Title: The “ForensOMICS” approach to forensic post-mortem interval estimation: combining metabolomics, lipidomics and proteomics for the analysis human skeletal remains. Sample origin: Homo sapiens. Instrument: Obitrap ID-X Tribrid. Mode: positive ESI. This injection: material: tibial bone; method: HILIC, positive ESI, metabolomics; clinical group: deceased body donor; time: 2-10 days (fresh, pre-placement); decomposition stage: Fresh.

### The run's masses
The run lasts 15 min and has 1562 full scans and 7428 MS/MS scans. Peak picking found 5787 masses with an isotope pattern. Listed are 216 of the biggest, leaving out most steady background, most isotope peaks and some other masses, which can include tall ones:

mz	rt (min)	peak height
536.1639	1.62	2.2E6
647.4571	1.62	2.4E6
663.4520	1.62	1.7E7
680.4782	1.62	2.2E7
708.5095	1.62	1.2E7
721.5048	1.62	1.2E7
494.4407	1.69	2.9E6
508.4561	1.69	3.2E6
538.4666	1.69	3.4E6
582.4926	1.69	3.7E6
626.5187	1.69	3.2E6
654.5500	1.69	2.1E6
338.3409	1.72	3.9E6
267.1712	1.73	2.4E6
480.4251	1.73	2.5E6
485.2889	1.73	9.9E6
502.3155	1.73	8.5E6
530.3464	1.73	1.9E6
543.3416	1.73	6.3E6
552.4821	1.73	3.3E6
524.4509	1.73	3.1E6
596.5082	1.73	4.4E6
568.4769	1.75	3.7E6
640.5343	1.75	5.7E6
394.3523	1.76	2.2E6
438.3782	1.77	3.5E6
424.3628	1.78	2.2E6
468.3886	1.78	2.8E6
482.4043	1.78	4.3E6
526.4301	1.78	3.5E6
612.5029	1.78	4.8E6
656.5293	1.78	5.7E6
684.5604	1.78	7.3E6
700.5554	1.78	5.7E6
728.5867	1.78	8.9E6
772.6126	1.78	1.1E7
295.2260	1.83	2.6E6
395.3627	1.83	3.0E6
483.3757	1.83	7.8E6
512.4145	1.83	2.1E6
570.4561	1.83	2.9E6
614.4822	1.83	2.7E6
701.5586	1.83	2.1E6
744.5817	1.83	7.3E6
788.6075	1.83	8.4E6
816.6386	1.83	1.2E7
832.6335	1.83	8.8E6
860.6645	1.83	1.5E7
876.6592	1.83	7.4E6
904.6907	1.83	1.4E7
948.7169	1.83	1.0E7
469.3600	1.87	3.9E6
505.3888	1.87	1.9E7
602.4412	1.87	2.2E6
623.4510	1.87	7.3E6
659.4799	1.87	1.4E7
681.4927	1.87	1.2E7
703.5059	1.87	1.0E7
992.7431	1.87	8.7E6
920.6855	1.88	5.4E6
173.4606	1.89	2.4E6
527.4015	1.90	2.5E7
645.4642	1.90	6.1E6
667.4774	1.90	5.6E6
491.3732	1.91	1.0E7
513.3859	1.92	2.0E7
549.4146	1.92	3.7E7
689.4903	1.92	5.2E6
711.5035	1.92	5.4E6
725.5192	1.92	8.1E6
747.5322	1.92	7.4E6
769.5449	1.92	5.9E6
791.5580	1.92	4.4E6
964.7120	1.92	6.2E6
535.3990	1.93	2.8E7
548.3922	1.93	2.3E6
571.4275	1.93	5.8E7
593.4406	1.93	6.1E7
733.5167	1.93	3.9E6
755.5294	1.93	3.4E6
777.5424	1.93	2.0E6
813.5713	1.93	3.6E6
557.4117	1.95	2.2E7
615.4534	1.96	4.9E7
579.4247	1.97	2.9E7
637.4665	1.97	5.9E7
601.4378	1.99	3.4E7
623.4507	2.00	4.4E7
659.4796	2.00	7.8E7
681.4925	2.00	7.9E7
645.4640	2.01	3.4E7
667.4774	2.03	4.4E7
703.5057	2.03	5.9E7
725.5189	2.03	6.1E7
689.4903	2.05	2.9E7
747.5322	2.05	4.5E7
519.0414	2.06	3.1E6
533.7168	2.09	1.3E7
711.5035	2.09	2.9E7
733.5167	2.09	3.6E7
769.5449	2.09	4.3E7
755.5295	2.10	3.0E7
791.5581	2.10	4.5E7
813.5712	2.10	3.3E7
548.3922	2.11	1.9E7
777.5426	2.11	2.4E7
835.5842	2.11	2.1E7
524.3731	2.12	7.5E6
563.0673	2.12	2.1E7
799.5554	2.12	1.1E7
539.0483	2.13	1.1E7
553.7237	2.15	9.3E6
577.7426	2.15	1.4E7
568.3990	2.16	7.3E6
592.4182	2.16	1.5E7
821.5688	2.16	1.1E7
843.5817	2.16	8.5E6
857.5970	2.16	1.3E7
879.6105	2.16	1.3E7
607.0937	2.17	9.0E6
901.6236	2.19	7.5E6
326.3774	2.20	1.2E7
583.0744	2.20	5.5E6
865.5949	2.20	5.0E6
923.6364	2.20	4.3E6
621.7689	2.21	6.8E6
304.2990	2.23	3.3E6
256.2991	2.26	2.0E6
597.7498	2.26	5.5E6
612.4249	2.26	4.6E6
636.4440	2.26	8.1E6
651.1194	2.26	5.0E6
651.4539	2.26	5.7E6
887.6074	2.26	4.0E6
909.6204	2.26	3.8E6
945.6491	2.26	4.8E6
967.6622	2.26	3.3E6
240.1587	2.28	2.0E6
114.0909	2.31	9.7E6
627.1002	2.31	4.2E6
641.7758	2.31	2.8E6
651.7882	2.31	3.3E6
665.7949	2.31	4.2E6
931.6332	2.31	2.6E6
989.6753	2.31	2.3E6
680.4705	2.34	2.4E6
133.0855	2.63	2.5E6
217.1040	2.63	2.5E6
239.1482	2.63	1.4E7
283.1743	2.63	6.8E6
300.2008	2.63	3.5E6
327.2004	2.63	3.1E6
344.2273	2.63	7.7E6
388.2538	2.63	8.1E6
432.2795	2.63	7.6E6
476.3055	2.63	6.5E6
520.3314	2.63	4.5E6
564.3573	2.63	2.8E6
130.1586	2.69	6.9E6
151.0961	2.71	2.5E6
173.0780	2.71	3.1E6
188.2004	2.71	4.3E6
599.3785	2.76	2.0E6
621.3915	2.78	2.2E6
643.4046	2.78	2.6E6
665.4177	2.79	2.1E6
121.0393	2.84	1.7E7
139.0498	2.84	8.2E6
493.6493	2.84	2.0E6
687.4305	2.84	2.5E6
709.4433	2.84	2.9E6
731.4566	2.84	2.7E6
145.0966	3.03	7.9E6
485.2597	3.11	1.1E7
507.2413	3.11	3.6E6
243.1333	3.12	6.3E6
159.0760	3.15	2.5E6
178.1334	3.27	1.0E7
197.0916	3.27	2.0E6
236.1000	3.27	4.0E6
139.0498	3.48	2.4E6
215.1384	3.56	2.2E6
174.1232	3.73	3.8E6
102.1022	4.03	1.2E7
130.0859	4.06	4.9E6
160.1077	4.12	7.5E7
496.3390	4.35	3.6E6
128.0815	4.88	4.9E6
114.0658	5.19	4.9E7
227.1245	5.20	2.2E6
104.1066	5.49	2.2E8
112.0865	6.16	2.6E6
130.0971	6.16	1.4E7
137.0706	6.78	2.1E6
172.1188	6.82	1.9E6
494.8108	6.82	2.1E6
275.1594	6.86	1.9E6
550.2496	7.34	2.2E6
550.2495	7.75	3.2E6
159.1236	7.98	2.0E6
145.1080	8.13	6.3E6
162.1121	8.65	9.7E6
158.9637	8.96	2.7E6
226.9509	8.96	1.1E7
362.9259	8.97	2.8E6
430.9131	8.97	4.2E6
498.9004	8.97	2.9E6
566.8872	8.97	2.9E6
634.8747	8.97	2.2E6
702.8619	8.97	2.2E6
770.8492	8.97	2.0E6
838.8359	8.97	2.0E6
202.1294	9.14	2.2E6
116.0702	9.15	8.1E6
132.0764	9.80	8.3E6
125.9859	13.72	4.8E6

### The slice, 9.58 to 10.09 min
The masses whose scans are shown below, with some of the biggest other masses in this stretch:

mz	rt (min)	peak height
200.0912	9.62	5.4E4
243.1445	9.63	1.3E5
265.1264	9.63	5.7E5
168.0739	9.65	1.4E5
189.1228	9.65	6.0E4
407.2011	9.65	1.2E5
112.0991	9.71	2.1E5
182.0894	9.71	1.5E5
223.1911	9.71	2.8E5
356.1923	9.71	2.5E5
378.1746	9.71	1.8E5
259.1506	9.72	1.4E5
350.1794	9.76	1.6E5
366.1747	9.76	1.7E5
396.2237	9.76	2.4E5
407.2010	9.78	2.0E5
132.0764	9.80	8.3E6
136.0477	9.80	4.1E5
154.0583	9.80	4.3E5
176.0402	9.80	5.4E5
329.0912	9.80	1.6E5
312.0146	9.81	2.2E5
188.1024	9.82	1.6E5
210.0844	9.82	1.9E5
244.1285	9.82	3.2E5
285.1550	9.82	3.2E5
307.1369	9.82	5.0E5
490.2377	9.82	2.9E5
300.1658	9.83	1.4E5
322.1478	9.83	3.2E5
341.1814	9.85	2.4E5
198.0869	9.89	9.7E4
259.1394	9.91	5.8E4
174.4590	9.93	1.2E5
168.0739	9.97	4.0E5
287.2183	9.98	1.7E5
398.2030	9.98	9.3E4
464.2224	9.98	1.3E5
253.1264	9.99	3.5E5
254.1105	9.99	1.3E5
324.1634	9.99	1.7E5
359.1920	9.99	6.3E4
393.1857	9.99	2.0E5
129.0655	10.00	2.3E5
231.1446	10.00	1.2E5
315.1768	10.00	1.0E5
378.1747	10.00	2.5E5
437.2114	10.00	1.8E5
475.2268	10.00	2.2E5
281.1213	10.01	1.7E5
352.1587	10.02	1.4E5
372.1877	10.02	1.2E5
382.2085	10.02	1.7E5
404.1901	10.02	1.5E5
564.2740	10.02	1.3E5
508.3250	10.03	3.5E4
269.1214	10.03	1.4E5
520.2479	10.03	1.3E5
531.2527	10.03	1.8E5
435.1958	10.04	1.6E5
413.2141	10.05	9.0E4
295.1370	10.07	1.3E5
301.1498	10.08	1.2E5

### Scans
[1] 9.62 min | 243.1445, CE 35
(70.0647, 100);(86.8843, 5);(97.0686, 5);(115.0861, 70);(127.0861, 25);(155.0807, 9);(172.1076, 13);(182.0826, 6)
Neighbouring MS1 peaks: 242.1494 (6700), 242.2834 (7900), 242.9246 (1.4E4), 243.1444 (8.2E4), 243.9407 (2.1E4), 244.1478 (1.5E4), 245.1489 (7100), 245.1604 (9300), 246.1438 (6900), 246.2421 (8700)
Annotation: C10H19N4O3+; most likely C10H18N4O3 as [M+H]+. No structure assigned. Confidence 1.00.
Structure candidates for C10H18N4O3 [M+H]+, most likely first: CC(N)C(=O)NCC(=O)N1CCCC1C(N)=O (in silico): 21%; none of these: 79%
Peak assignments: 70.0647 = C4H8N+; 115.0861 = C5H11N2O+; 127.0861 = C6H11N2O+; 155.0807 = C7H11N2O2+ (C3H8N2O lost); 172.1076 = C7H14N3O2+ (C3H5NO lost)

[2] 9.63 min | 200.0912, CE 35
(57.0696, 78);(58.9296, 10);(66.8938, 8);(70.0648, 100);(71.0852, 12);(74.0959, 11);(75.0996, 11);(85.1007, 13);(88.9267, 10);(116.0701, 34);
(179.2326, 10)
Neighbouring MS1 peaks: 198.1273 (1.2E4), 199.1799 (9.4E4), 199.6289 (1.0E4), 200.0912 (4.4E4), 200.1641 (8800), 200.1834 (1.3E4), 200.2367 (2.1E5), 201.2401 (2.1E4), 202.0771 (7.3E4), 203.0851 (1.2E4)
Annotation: Composition C9H14NO4+; not identified further. Confidence 0.94. Likely class: Carboxylic acids and derivatives.
Peak assignments: 57.0696 = C4H9+; 70.0648 = C4H8N+; 71.0852 = C5H11+; 85.1007 = C6H13+; 116.0701 = C5H10NO2+ (C4H4O2 lost)

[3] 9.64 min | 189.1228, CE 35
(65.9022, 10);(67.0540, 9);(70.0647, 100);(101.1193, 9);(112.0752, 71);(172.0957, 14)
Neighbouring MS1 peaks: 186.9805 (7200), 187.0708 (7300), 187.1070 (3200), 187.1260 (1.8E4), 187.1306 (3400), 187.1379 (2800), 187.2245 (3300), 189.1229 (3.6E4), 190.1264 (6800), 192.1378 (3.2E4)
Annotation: C8H17N2O3+; most likely C8H16N2O3 as [M+H]+. No structure assigned. Confidence 0.75.
Peak assignments: 67.0540 = C5H7+; 70.0647 = C4H8N+; 112.0752 = C6H10NO+ (C2H7NO2 lost); 172.0957 = C8H14NO3+ (NH3 lost)

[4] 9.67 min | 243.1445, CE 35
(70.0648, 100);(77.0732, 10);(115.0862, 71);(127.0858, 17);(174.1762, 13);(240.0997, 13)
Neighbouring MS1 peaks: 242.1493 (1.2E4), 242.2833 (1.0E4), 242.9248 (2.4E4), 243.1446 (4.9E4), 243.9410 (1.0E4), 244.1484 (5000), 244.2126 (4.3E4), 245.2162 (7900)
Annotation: C10H19N4O3+; most likely C10H18N4O3 as [M+H]+. No structure assigned. Confidence 0.97.
Structure candidates for C10H18N4O3 [M+H]+, most likely first: CC(N)C(=O)NCC(=O)N1CCCC1C(N)=O (in silico): 21%; none of these: 79%
Peak assignments: 70.0648 = C4H8N+; 115.0862 = C5H11N2O+; 127.0858 = C6H11N2O+

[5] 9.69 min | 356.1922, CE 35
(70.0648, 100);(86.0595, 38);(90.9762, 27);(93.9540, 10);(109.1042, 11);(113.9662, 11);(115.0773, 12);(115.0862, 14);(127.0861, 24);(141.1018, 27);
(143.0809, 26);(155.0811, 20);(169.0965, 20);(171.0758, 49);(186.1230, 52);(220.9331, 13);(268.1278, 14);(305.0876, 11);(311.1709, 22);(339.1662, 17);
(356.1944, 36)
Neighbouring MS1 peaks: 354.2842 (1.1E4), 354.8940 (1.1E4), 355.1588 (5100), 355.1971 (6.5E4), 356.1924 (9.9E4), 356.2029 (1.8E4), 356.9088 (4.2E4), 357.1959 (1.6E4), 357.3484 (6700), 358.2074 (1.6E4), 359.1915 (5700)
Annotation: C15H26N5O5+; most likely C15H25N5O5 as [M+H]+. No structure assigned. Confidence 0.98. Likely class: Carboxylic acids and derivatives.
Peak assignments: 70.0648 = C4H8N+; 86.0595 = C4H8NO+; 115.0862 = C5H11N2O+; 127.0861 = C6H11N2O+; 141.1018 = C7H13N2O+; 143.0809 = C6H11N2O2+; 155.0811 = C7H11N2O2+; 169.0965 = C8H13N2O2+; 171.0758 = C7H11N2O3+; 186.1230 = C8H16N3O2+; 268.1278 = C12H18N3O4+ (C3H8N2O lost); 311.1709 = C14H23N4O4+ (CH3NO lost); 356.1944 = C15H26N5O5+ precursor

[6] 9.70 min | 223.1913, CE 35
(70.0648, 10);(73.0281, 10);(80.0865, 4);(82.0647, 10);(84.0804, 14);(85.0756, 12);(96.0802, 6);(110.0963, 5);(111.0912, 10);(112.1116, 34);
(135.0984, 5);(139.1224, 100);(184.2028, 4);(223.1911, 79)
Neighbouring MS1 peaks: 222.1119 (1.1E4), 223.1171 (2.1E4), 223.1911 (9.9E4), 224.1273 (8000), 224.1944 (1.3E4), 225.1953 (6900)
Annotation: C12H23N4+; most likely C12H22N4 as [M+H]+. No structure assigned. Confidence 0.92.
Structure candidates for C12H22N4 [M+H]+, most likely first: CC(C)(C#N)NCCCCNC(C)(C)C#N: 36%; CC1CN(CCCCC2(C)CN=CN2)C=N1: 6%; CN1C=CN(CCCCN2C=CN(C)C2)C1: 4%; none of these: 54%
Peak assignments: 70.0648 = C4H8N+; 82.0647 = C5H8N+; 84.0804 = C5H10N+; 85.0756 = C4H9N2+; 96.0802 = C6H10N+; 110.0963 = C7H12N+; 111.0912 = C6H11N2+; 112.1116 = C7H14N+; 139.1224 = C8H15N2+ (C4H8N2 lost); 223.1911 = C12H23N4+ precursor

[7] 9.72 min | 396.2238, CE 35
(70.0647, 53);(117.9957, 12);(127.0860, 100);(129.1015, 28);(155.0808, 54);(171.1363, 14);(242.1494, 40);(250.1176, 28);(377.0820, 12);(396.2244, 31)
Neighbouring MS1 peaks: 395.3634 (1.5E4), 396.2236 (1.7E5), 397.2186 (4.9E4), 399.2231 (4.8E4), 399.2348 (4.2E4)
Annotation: C18H30N5O5+; most likely C18H29N5O5 as [M+H]+. No structure assigned. Confidence 0.94. Likely class: Carboxylic acids and derivatives.
Structure candidates for C18H29N5O5 [M+H]+, most likely first: NCC(=O)N1CCCC1C(=O)N1CC(O)CC1C(=O)NCC(=O)N1CCCC1 (in silico): 15%; none of these: 85%
Peak assignments: 70.0647 = C4H8N+; 127.0860 = C6H11N2O+; 129.1015 = C6H13N2O+; 155.0808 = C7H11N2O2+; 171.1363 = C10H19O2+; 242.1494 = C11H20N3O3+; 250.1176 = C12H16N3O3+; 396.2244 = C18H30N5O5+ precursor

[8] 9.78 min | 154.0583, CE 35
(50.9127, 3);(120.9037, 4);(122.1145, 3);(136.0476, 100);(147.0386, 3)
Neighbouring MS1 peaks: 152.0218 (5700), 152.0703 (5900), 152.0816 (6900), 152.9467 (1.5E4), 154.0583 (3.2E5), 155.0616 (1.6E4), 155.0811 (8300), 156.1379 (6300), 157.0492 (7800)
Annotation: Composition C4H9N3NaO2+; not identified further. Confidence 0.92. Likely class: Carboxylic acids and derivatives.
Structure candidates for C4H9N3O2 [M+Na]+, most likely first: Creatine, CN(CC(=O)O)C(=N)N: 48%; none of these: 52%
Peak assignments: 136.0476 = C4H7N3NaO+ (H2O lost)

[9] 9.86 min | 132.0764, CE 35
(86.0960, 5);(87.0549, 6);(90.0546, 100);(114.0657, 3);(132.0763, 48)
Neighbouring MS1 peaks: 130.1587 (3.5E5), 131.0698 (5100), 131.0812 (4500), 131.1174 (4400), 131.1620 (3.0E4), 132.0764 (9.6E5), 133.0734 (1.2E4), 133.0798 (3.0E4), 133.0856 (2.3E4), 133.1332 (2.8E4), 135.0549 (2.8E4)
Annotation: Comes out with scan 8, and together they fit one molecule, C4H9N3O2, as [M+Na]+ there and [M+H]+ here. [M+H]+ of C4H9N3O2, probably Creatine, CN(CC(=O)O)C(=N)N. Confidence 0.88. Likely class: Carboxylic acids and derivatives.
Structure candidates for C4H9N3O2 [M+H]+, most likely first: Creatine, CN(CC(=O)O)C(=N)N: 88%; none of these: 12%
Peak assignments: 87.0549 = C3H7N2O+ (CH3NO lost); 90.0546 = C3H8NO2+ (CH2N2 lost); 132.0763 = C4H10N3O2+ precursor

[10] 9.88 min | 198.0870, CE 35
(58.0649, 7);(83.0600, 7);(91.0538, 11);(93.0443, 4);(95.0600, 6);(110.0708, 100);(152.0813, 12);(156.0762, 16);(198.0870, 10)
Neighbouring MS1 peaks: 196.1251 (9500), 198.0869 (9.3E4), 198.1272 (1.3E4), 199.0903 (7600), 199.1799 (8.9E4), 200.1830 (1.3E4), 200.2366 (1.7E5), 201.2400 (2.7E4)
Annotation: N-Acetylhistidine, C8H11N3O3, [M+H]+, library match (level 2). SMILES CC(=O)NC(Cc1c[nH]cn1)C(=O)O. (Organic acids and derivatives / Carboxylic acids and derivatives).
Peak assignments: 83.0600 = C4H7N2+; 93.0443 = C5H5N2+; 95.0600 = C5H7N2+; 110.0708 = C5H8N3+ histidine immonium; 152.0813 = C7H10N3O+ (CH2O2 lost); 156.0762 = C6H10N3O2+ (C2H2O lost); 198.0870 = C8H12N3O3+ precursor

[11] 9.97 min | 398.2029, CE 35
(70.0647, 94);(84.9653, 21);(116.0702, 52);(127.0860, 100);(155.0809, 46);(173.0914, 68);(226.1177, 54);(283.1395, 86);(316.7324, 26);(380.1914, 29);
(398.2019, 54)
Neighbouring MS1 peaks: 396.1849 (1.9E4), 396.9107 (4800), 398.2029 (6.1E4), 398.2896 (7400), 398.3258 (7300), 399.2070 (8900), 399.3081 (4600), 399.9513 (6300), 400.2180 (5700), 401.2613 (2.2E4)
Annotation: [M+H]+ of C17H27N5O6; probably CC(NC(=O)C1CCCN1C(=O)CN)C(=O)NCC(=O)N1CCCC1C(=O)O or a near isomer. Confidence 0.78. Likely class: Polypeptides.
Peak assignments: 70.0647 = C4H8N+; 116.0702 = C5H10NO2+; 127.0860 = C6H11N2O+; 155.0809 = C7H11N2O2+; 173.0914 = C7H13N2O3+; 226.1177 = C10H16N3O3+; 283.1395 = C12H19N4O4+; 380.1914 = C17H26N5O5+ (H2O lost); 398.2019 = C17H28N5O6+ precursor

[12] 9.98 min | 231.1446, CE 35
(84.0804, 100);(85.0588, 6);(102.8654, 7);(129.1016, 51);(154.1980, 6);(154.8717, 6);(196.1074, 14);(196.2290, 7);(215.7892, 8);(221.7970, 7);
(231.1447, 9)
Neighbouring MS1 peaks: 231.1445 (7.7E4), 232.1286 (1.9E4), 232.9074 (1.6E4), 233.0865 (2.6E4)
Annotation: C9H19N4O3+; most likely C9H18N4O3 as [M+H]+. No structure assigned. Confidence 0.77. Likely class: Carboxylic acids and derivatives.
Peak assignments: 84.0804 = C5H10N+; 129.1016 = C6H13N2O+; 196.1074 = C9H14N3O2+ (H2O + NH3 lost); 231.1447 = C9H19N4O3+ precursor

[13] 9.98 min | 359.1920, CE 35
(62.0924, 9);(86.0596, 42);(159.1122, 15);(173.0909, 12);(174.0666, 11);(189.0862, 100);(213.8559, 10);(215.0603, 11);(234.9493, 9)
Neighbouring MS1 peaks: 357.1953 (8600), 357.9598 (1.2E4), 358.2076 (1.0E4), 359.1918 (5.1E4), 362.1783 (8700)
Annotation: C15H27N4O6+; most likely C15H26N4O6 as [M+H]+. No structure assigned. Confidence 0.92. Likely class: Carboxylic acids and derivatives. A better scan would help confirm this.
Structure candidates for C15H26N4O6 [M+H]+, most likely first: CC(C)CC(NC(=O)CN)C(=O)N1CC(O)CC1C(=O)NCC(=O)O (in silico): 9%; CCC(C)C(NC(=O)CN)C(=O)N1CC(O)CC1C(=O)NCC(=O)O (in silico): 4%; none of these: 87%
Peak assignments: 86.0596 = C4H8NO+; 159.1122 = C7H15N2O2+; 173.0909 = C7H13N2O3+; 174.0666 = C11H10O2+•; 189.0862 = C7H13N2O4+

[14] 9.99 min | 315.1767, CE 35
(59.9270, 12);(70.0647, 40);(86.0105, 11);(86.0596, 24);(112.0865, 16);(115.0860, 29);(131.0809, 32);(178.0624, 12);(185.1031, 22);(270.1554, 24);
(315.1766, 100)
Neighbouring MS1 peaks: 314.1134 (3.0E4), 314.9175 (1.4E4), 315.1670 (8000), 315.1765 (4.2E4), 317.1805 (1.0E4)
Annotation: C12H23N6O4+; most likely C12H22N6O4 as [M+H]+. No structure assigned. Confidence 0.87. Likely class: Carboxylic acids and derivatives.
Structure candidates for C12H22N6O4 [M+H]+, most likely first: N=C(N)NCCCC(NC=O)C(=O)N1CC(O)CC1C(N)=O (in silico): 20%; none of these: 80%
Peak assignments: 70.0647 = C4H8N+; 86.0596 = C4H8NO+; 112.0865 = C5H10N3+; 115.0860 = C5H11N2O+; 131.0809 = C5H11N2O2+; 185.1031 = C7H13N4O2+; 270.1554 = C11H20N5O3+ (CH3NO lost); 315.1766 = C12H23N6O4+ precursor

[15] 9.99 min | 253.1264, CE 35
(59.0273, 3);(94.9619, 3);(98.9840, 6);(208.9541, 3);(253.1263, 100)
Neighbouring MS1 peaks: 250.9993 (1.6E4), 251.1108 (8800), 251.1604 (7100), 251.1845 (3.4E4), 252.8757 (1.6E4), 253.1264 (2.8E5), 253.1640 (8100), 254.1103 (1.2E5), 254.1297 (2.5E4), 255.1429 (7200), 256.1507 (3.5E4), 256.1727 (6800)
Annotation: Appears at about the same time as scan 12, and together they fit one molecule, C9H18N4O3, as [M+H]+ there and [M+Na]+ here. The ion is then C9H18N4NaO3+.

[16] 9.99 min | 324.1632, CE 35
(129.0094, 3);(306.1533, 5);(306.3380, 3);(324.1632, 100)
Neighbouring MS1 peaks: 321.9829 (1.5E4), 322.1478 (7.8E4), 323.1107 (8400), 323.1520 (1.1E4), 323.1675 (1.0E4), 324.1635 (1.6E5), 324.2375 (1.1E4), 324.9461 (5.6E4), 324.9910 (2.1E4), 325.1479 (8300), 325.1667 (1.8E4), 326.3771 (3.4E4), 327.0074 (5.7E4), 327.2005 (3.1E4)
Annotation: Ion formula probably C12H23N5NaO4+. Another ion of the same compound would help confirm this. Confidence 0.89.
Peak assignments: 306.1533 = C12H21N5NaO3+ (H2O lost); 324.1632 = C12H23N5NaO4+ precursor

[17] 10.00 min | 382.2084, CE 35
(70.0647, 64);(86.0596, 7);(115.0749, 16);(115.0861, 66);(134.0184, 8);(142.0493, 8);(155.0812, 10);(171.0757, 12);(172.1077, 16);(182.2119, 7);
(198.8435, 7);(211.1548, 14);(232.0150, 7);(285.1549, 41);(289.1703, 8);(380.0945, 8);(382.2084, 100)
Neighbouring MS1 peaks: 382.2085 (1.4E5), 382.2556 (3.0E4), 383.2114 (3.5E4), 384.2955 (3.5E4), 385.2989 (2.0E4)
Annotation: C17H28N5O5+; most likely C17H27N5O5 as [M+H]+. No structure assigned. Confidence 0.72.
Structure candidates for C17H27N5O5 [M+H]+, most likely first: NC(=O)C1CCCN1C(=O)CNC(=O)C1CC(O)CN1C(=O)C1CCCN1 (in silico): 16%; none of these: 84%
Peak assignments: 70.0647 = C4H8N+; 86.0596 = C4H8NO+; 115.0749 = C6H11O2+; 115.0861 = C5H11N2O+; 142.0493 = C6H8NO3+; 155.0812 = C7H11N2O2+; 171.0757 = C7H11N2O3+; 172.1077 = C7H14N3O2+; 211.1548 = C10H19N4O+; 285.1549 = C12H21N4O4+ (C5H7NO lost); 382.2084 = C17H28N5O5+ precursor

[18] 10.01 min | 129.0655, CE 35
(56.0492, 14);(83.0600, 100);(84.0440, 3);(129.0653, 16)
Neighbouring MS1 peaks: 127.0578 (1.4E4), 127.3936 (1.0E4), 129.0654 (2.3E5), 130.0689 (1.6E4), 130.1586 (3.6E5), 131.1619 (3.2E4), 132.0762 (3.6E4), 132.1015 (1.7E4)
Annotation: C5H9N2O2+; most likely C5H8N2O2 as [M+H]+. No structure assigned. Confidence 0.76. Likely class: Carboxylic acids and derivatives.
Structure candidates for C5H8N2O2 [M+H]+, most likely first: 2-Amino-4-cyanobutanoic acid, N#CCCC(N)C(=O)O: 48%; 1,2,5,6-tetrahydropyrimidine-6-carboxylic acid, O=C(O)C1CC=NCN1: 4%; none of these: 48%
Peak assignments: 56.0492 = C3H6N+ (C2H3NO2 lost); 83.0600 = C4H7N2+ (CH2O2 lost); 129.0653 = C5H9N2O2+ precursor

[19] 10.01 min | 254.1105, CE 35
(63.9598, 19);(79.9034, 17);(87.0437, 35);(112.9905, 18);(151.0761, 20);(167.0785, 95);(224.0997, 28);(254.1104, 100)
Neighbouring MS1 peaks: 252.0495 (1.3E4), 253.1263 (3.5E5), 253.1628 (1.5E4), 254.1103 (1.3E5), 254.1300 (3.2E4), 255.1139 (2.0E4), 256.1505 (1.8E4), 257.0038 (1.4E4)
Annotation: Composition C9H17N3NaO4+; not identified further. Confidence 0.96.
Peak assignments: 87.0437 = C4H7O2+; 167.0785 = C6H12N2NaO2+ (C3H5NO2 lost); 224.0997 = C8H15N3NaO3+ (CH2O lost); 254.1104 = C9H17N3NaO4+ precursor

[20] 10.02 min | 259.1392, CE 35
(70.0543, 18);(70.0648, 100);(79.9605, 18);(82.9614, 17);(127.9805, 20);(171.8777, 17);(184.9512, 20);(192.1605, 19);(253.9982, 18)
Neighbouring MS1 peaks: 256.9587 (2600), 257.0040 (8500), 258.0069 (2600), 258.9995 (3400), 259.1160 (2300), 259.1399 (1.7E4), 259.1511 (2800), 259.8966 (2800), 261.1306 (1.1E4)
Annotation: Composition C10H19N4O4+; not identified further. A better scan would help confirm this. Some main peaks are unassigned, so the spectrum may be mixed.

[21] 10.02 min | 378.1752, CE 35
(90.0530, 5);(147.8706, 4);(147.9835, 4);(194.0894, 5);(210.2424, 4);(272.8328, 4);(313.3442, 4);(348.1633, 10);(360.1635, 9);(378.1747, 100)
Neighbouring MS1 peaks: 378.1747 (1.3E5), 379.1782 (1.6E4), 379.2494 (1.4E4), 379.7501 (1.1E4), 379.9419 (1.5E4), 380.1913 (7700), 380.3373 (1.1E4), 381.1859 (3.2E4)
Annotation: Ion formula probably C15H25N5NaO5+. Another ion of the same compound would help confirm this. Confidence 0.64.
Peak assignments: 194.0894 = C7H13N3NaO2+; 348.1633 = C14H23N5NaO4+ (CH2O lost); 360.1635 = C15H23N5NaO4+ (H2O lost); 378.1747 = C15H25N5NaO5+ precursor

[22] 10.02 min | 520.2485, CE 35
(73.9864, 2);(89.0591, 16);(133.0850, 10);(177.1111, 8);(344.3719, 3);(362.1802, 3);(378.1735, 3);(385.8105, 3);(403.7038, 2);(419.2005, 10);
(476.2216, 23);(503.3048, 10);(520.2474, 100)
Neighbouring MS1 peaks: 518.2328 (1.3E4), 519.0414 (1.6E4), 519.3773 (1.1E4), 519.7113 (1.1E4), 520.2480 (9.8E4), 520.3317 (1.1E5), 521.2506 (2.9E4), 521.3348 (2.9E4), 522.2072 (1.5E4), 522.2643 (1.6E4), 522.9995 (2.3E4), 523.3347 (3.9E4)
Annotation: Ranked ion formulas (unconfirmed): C22H38N3O11+ 0.63. The first would be C22H37N3O11 as [M+H]+. Assuming C22H38N3O11+: assigned ions: 476.2216 C20H34N3O10+, 419.2005 C18H31N2O9+, 378.1735 C16H28NO9+, 362.1802 C16H28NO8+, 177.1111 C8H17O4+, 133.0850 C6H13O3+, 89.0591 C4H9O2+, 73.9864 CNO3+. The spectrum may be mixed.

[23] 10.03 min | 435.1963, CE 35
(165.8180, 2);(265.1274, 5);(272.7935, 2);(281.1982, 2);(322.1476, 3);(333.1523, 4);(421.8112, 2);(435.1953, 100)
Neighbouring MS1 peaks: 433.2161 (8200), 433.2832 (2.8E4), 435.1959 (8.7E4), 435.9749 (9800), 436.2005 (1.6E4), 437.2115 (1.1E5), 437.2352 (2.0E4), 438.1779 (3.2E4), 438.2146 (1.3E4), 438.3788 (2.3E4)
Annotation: C17H28N6NaO6+; most likely C17H28N6O6 as [M+Na]+. No structure assigned. Another ion of the same compound would help confirm this. Confidence 0.71.
Peak assignments: 322.1476 = C12H21N5NaO4+; 333.1523 = C14H22N4NaO4+; 435.1953 = C17H28N6NaO6+ precursor

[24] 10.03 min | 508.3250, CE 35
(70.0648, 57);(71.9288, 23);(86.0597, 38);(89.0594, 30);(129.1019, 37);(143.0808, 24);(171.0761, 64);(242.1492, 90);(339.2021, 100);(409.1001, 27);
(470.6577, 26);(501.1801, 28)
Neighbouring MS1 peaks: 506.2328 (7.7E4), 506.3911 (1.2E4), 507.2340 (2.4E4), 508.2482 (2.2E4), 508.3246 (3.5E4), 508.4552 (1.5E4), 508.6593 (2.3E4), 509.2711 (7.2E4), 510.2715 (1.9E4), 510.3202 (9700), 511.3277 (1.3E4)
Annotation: Unknown. The spectrum may be mixed.

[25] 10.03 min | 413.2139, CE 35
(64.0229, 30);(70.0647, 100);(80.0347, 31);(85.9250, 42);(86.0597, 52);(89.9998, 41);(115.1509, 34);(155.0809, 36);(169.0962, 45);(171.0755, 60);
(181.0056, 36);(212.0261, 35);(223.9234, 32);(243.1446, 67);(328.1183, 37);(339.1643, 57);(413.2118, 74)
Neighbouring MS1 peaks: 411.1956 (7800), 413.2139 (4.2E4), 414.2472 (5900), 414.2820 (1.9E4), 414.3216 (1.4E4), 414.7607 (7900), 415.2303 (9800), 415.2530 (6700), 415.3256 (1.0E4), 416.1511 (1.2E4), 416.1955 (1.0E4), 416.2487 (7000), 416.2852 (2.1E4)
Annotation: Comes out with scan 23, and the two masses fit one molecule, C17H28N6O6, as [M+Na]+ there and [M+H]+ here. So this ion is probably C17H29N6O6+.
Peak assignments: 70.0647 = C4H8N+; 80.0347 = CH6NO3+; 86.0597 = C4H8NO+; 155.0809 = C7H11N2O2+; 169.0962 = C8H13N2O2+; 171.0755 = C7H11N2O3+; 243.1446 = C10H19N4O3+; 339.1643 = C15H23N4O5+ (C2H6N2O lost); 413.2118 = C17H29N6O6+ precursor

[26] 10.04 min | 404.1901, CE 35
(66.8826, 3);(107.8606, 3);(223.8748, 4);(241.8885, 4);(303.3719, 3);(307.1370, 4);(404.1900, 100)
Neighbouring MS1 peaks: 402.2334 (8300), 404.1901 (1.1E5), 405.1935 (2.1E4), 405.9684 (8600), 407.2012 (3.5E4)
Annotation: Elutes with scan 17, and together they fit one molecule, C17H27N5O5, as [M+H]+ there and [M+Na]+ here. That would make the ion C17H27N5NaO5+.

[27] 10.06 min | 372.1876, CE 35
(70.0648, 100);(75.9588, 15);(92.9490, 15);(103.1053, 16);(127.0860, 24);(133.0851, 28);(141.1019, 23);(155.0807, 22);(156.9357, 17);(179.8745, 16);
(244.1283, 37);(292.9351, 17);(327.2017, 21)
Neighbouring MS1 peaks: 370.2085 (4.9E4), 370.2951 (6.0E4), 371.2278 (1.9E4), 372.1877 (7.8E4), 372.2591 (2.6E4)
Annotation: C15H26N5O6+; most likely C15H25N5O6 as [M+H]+. No structure assigned. Confidence 0.90. Likely class: Polypeptides. A better scan would help confirm this.
Structure candidates for C15H25N5O6 [M+H]+, most likely first: CC(N)C(=O)NCC(=O)N1CCCC1C(=O)NC(C)C(=O)NCC(=O)O (in silico): 17%; none of these: 83%
Peak assignments: 70.0648 = C4H8N+; 127.0860 = C6H11N2O+; 133.0851 = C6H13O3+; 141.1019 = C7H13N2O+; 155.0807 = C7H11N2O2+; 244.1283 = C10H18N3O4+

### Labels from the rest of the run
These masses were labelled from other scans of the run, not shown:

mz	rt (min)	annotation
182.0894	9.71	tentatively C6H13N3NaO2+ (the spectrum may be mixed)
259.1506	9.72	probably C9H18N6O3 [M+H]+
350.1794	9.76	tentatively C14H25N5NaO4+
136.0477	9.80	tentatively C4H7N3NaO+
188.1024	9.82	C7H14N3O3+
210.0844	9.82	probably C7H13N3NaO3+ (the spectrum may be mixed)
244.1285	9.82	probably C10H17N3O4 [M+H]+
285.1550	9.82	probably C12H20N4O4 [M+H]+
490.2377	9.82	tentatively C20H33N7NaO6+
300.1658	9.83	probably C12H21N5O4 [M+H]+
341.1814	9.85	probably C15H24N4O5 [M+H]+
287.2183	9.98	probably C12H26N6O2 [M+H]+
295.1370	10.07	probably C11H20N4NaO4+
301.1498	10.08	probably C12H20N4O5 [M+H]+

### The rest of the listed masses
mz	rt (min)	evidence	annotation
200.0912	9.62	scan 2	C9H14NO4+
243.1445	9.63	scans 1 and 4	probably C10H18N4O3 [M+H]+
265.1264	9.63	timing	probably [M+Na]+ of the molecule that gives 243.1445 (C10H18N4O3)
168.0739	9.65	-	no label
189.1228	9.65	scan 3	probably C8H16N2O3 [M+H]+
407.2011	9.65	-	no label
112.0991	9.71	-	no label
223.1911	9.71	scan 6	probably C12H22N4 [M+H]+
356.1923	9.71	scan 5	probably C15H25N5O5 [M+H]+
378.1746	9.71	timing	probably [M+Na]+ of the molecule that gives 356.1923 (C15H25N5O5)
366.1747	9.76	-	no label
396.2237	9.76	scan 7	probably C18H29N5O5 [M+H]+
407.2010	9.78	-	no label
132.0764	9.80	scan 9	likely Creatine, C4H9N3O2 [M+H]+
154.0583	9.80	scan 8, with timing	probably [M+Na]+ of the molecule that gives 132.0764 (likely Creatine)
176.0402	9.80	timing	probably [M+2Na-H]+ of the molecule that gives 132.0764 (likely Creatine)
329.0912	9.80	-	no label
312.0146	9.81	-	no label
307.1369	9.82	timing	probably [M+Na]+ of the molecule that gives 285.1550 (C12H20N4O4)
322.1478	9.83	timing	probably [M+Na]+ of the molecule that gives 300.1658 (C12H21N5O4)
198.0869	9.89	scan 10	putatively N-Acetylhistidine, C8H11N3O3 [M+H]+
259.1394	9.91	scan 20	probably C10H19N4O4+ (the spectrum may be mixed)
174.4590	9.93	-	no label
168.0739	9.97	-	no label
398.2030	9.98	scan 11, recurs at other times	likely CC(NC(=O)C1CCCN1C(=O)CN)C(=O)NCC(=O)N1CCCC1C(=O)O or an isomer, C17H27N5O6 [M+H]+ (perhaps background, or a peak's tail)
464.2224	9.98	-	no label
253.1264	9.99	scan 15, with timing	probably [M+Na]+ of the molecule that gives 231.1446 (C9H18N4O3)
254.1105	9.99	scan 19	C9H17N3NaO4+
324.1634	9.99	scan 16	tentatively C12H23N5NaO4+
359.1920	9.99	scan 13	probably C15H26N4O6 [M+H]+
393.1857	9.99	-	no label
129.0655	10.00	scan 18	probably C5H8N2O2 [M+H]+
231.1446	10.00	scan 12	probably C9H18N4O3 [M+H]+
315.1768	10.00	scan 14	probably C12H22N6O4 [M+H]+
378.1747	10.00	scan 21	tentatively C15H25N5NaO5+
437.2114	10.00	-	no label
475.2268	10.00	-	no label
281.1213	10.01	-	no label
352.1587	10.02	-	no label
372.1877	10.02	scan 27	probably C15H25N5O6 [M+H]+
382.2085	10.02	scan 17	probably C17H27N5O5 [M+H]+
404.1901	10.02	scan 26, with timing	probably [M+Na]+ of the molecule that gives 382.2085 (C17H27N5O5)
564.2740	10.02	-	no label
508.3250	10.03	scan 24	no label
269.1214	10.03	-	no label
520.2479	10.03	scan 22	no label
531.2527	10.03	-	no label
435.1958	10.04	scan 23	probably C17H28N6O6 [M+Na]+
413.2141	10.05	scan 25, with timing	probably [M+H]+ of the molecule that gives 435.1958 (C17H28N6O6)

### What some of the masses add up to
- At 9.63 min, 2 masses probably come from one molecule, C10H18N4O3: 243.1445 [M+H]+ and 265.1264 [M+Na]+.
- At 9.71 min, 2 masses probably come from one molecule, C15H25N5O5: 356.1923 [M+H]+ and 378.1746 [M+Na]+.
- At 9.80 min, 3 masses probably come from one molecule, likely Creatine (C4H9N3O2): 132.0764 [M+H]+, 154.0583 [M+Na]+ and 176.0402 [M+2Na-H]+.
- At 9.82 min, 2 masses probably come from one molecule, C12H20N4O4: 285.1550 [M+H]+ and 307.1369 [M+Na]+.
- At 9.83 min, 2 masses probably come from one molecule, C12H21N5O4: 300.1658 [M+H]+ and 322.1478 [M+Na]+.
- At 10.00 min, 2 masses probably come from one molecule, C9H18N4O3: 231.1446 [M+H]+ and 253.1264 [M+Na]+.
- At 10.02 min, 2 masses probably come from one molecule, C17H27N5O5: 382.2085 [M+H]+ and 404.1901 [M+Na]+.
- At 10.04 min, 2 masses probably come from one molecule, C17H28N6O6: 435.1958 [M+Na]+ and 413.2141 [M+H]+.